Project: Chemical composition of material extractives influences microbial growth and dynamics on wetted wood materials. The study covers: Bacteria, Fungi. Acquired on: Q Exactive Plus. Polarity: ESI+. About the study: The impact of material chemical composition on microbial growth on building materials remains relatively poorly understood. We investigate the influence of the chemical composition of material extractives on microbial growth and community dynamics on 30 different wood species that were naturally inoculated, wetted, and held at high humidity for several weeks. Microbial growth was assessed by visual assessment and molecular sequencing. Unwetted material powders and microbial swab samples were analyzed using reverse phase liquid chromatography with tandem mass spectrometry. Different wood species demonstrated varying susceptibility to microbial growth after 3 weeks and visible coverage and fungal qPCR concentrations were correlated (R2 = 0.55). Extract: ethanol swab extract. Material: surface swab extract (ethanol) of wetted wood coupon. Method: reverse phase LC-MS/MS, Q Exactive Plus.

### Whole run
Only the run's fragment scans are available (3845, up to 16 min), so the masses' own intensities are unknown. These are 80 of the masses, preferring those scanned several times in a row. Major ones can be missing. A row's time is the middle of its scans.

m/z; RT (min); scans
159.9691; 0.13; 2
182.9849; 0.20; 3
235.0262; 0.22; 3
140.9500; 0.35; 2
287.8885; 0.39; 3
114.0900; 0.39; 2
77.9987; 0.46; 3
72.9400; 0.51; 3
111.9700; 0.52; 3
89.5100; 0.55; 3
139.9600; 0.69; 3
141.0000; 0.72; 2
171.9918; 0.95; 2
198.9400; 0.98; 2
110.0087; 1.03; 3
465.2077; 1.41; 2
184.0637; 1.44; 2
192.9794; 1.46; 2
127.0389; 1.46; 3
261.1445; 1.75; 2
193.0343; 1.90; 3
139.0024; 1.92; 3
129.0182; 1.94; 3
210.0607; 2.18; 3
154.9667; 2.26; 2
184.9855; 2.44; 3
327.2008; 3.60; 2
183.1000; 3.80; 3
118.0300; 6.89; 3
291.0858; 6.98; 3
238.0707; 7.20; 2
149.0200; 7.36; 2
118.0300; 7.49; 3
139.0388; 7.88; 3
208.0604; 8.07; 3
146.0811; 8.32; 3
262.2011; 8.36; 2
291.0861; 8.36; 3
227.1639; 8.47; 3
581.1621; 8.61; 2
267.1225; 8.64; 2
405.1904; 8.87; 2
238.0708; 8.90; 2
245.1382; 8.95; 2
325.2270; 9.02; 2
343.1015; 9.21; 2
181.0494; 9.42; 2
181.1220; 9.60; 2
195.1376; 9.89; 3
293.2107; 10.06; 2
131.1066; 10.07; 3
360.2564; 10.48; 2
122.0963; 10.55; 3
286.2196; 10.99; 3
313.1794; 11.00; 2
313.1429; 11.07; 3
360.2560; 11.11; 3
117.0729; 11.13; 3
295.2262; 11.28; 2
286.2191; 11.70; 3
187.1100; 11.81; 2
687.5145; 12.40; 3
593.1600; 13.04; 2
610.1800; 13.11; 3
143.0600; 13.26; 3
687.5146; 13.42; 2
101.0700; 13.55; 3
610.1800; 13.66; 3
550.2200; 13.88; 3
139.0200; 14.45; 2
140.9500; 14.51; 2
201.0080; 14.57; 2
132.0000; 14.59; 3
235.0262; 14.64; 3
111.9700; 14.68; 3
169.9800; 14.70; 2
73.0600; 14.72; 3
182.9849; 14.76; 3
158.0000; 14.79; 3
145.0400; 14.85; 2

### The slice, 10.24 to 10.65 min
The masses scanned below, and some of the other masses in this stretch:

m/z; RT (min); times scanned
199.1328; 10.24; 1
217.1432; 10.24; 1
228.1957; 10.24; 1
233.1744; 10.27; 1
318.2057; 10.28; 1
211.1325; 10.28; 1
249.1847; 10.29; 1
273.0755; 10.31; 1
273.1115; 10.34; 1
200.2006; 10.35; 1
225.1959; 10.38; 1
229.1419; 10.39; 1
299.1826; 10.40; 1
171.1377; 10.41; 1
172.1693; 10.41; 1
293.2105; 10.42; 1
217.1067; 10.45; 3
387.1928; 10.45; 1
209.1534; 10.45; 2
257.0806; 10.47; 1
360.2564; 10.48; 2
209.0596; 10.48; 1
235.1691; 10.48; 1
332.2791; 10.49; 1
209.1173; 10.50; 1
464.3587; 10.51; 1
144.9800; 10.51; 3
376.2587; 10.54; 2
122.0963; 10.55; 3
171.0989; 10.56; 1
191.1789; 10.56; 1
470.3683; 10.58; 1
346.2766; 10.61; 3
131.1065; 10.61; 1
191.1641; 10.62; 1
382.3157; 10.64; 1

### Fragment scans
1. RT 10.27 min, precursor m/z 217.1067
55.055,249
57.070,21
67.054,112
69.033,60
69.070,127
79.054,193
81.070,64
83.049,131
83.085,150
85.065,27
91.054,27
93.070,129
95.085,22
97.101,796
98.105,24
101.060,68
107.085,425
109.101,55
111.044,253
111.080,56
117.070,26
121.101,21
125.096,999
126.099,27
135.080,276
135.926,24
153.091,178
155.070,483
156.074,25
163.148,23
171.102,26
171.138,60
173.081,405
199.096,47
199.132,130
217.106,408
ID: Assigned product ions: 125.096 C8H13O+, 97.101 C7H13+. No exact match. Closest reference: Azelaic acid, O=C(O)CCCCCCCC(=O)O ([M+H]+ 189.1121), shifted by +27.9949 (+CO). (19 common, 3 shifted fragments) Ion C10H17O5+, neutral C10H16O5. The link is tentative.

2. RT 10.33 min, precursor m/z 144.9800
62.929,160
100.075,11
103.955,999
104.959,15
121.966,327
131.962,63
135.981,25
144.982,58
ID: Likely inorganic or metal-containing ion. Confidence 0.80.

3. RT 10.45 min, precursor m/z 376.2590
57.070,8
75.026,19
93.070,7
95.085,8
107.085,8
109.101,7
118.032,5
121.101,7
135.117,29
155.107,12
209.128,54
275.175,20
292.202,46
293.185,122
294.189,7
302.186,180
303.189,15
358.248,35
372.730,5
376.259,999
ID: [M+H]+ of C21H33N3O3, probably CC(C)(C)C(=O)Nc1cc(NC(=O)C(C)(C)C)cc(NC(=O)C(C)(C)C)c1. Confidence 0.75.
Structure candidates for C21H33N3O3 [M+H]+, most likely first:
  75% CC(C)(C)C(=O)Nc1cc(NC(=O)C(C)(C)C)cc(NC(=O)C(C)(C)C)c1
  25% not listed

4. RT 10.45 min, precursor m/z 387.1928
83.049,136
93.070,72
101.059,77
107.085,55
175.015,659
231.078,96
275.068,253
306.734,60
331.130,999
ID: Best ion formula, uncertain: C21H27N2O5+. A better scan would help confirm this. Confidence 0.74.

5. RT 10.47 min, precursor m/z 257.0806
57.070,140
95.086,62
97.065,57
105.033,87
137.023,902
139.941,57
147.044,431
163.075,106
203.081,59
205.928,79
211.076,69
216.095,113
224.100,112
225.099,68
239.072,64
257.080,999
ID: Assigned ions: 147.044 C9H7O2+, 137.023 C7H5O3+, 105.033 C7H5O+. [M+H]+ of C15H12O4; a weak lead is isoliquiritigenin, O=C(C=Cc1ccc(O)cc1)c1ccc(O)cc1O or something close to it. Confidence 0.63.
Structure candidates for C15H12O4 [M+H]+, most likely first:
  18% isoliquiritigenin, O=C(C=Cc1ccc(O)cc1)c1ccc(O)cc1O
  9% O=C1C(=C2C=CC(O)=CC2)COc2cc(O)ccc21
  8% Liquiritigenin, O=C1CC(c2ccc(O)cc2)Oc2cc(O)ccc21
  65% not listed

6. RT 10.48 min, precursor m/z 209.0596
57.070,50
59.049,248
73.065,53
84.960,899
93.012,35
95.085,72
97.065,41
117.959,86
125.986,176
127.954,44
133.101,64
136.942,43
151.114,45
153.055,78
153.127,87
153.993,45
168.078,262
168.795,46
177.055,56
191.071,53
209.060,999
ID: Small ions: 59.049 C3H7O+, 57.070 C4H9+.

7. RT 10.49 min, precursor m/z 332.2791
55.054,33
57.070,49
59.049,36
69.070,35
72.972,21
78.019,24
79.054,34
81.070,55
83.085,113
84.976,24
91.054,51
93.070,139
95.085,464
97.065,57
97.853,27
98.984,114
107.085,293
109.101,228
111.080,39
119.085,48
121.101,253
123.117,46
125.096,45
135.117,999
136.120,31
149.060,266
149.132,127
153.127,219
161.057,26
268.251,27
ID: Assigned ions: 153.127 C10H17O+, 135.117 C10H15+, 121.101 C9H13+, 109.101 C8H13+, 107.085 C8H11+, 95.085 C7H11+. Ion C18H38NO4+, likely [M+NH4]+ of C18H34O4; structure open. Confidence 0.86.

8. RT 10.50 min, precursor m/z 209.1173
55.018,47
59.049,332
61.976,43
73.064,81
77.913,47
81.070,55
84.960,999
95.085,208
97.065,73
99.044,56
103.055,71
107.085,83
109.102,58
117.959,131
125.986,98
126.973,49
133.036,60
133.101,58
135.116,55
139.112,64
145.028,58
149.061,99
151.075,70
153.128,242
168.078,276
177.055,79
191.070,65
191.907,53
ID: Assigned ions: 153.128 C10H17O+, 59.049 C3H7O+. Best ion formula, uncertain: C12H17O3+.

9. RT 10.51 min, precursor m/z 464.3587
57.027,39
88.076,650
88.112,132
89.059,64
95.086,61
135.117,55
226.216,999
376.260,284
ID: Small ions: 89.059 C4H9O2+, 88.112 C5H14N+, 88.076 C4H10NO+.

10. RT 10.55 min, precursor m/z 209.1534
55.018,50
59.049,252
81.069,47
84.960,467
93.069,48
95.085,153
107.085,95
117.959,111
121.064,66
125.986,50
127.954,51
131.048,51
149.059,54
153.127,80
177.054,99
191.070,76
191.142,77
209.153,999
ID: Fragment formulas: 107.085 C8H11+, 95.085 C7H11+, 59.049 C3H7O+. Ion formula C13H21O2+; adduct and structure open.

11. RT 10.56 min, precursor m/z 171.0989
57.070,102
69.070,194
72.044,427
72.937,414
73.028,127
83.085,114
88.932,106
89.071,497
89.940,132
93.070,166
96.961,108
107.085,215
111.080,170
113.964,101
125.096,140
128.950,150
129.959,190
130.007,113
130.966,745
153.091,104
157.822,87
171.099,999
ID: Small ions: 57.070 C4H9+.

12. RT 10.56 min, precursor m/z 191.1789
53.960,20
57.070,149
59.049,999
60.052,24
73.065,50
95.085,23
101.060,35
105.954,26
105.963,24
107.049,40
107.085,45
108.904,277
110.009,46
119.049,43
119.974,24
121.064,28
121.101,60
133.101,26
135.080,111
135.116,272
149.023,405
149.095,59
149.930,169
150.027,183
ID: Best ion formula, uncertain: C14H23+. Another ion of the same compound would help confirm this. Some main peaks are unassigned, so the spectrum may be mixed.

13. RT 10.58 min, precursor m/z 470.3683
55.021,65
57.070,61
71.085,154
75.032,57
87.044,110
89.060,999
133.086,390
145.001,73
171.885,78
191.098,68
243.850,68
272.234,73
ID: Peaks explained: 133.086 C6H13O3+, 89.060 C4H9O2+. [M+NH4]+ of C23H48O8; a weak lead is CCCCCCCCCOCCOCCOCCOCCOCCOCCOCCO or something close to it. Confidence 0.52.
Structure candidates for C23H48O8 [M+NH4]+, most likely first:
  41% CCCCCCCCCOCCOCCOCCOCCOCCOCCOCCO
  3% CCC(C)CCCCCOCCOCCOCCOCCOCCOCCOCCO (in silico)
  3% CC(C)CCCCCCOCCOCCOCCOCCOCCOCCOCCO (in silico)
  53% not listed

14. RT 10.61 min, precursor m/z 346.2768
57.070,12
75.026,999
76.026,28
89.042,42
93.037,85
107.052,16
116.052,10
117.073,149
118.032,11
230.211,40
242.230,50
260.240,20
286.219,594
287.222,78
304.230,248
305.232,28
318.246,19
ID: Formula candidates: C19H40NO2S+ 0.24. Losses from the precursor: C3H6 to 304.230.

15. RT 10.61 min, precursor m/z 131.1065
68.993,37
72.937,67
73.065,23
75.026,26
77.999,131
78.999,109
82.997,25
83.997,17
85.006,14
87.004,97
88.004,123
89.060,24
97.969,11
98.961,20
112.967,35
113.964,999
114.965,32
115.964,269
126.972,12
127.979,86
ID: Best ion formula, uncertain: C7H15O2+. This spectrum alone may not be enough to confirm it. Some main peaks are unassigned, so the spectrum may be mixed.

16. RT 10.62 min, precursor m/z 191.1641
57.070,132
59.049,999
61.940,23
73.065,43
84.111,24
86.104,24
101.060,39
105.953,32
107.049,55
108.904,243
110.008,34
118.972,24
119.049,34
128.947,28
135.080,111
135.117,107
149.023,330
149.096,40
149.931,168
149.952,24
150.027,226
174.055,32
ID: Peaks explained: 59.049 C3H7O+, 57.070 C4H9+. Ion C10H23O3+, likely [M+H]+ of C10H22O3; structure open.

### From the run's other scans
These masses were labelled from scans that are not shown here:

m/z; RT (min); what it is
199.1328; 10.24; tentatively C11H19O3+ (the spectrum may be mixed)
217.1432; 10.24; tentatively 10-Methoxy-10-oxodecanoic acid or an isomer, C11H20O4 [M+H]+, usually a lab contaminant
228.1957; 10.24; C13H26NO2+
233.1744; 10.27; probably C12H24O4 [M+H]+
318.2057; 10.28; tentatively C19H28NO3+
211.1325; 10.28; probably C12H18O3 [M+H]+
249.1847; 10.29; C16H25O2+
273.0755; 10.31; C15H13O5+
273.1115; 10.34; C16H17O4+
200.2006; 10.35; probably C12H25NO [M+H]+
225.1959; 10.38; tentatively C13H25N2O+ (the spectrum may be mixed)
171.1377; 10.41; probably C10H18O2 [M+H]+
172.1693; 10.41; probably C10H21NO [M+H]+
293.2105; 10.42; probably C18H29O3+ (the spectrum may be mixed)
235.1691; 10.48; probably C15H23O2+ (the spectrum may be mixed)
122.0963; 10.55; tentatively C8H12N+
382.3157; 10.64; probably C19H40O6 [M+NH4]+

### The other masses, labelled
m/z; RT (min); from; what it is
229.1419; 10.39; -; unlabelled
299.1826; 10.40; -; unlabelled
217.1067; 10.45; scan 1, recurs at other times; probably C10H16O5 [M+H]+ (perhaps background, or a peak's tail)
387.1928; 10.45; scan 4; tentatively C21H27N2O5+
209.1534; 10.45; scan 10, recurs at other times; probably C13H21O2+ (perhaps background, or a peak's tail)
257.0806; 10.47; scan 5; tentatively isoliquiritigenin or an isomer, C15H12O4 [M+H]+
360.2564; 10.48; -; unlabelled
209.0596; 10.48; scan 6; unlabelled
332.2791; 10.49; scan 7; probably C18H34O4 [M+NH4]+
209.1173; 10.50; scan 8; tentatively C12H17O3+
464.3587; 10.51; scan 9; unlabelled
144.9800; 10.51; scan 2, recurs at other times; probably an inorganic or metal-containing ion (perhaps background, or a peak's tail)
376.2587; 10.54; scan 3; likely CC(C)(C)C(=O)Nc1cc(NC(=O)C(C)(C)C)cc(NC(=O)C(C)(C)C)c1, C21H33N3O3 [M+H]+, usually a lab contaminant
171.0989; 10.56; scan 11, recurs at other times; unlabelled (perhaps background, or a peak's tail)
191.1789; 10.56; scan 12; tentatively C14H23+ (the spectrum may be mixed)
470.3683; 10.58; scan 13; tentatively CCCCCCCCCOCCOCCOCCOCCOCCOCCOCCO or an isomer, C23H48O8 [M+NH4]+, usually a lab contaminant
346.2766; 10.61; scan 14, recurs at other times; unlabelled (perhaps background, or a peak's tail)
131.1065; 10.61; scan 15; tentatively C7H15O2+ (the spectrum may be mixed)
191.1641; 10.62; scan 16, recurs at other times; probably C10H22O3 [M+H]+ (perhaps background, or a peak's tail)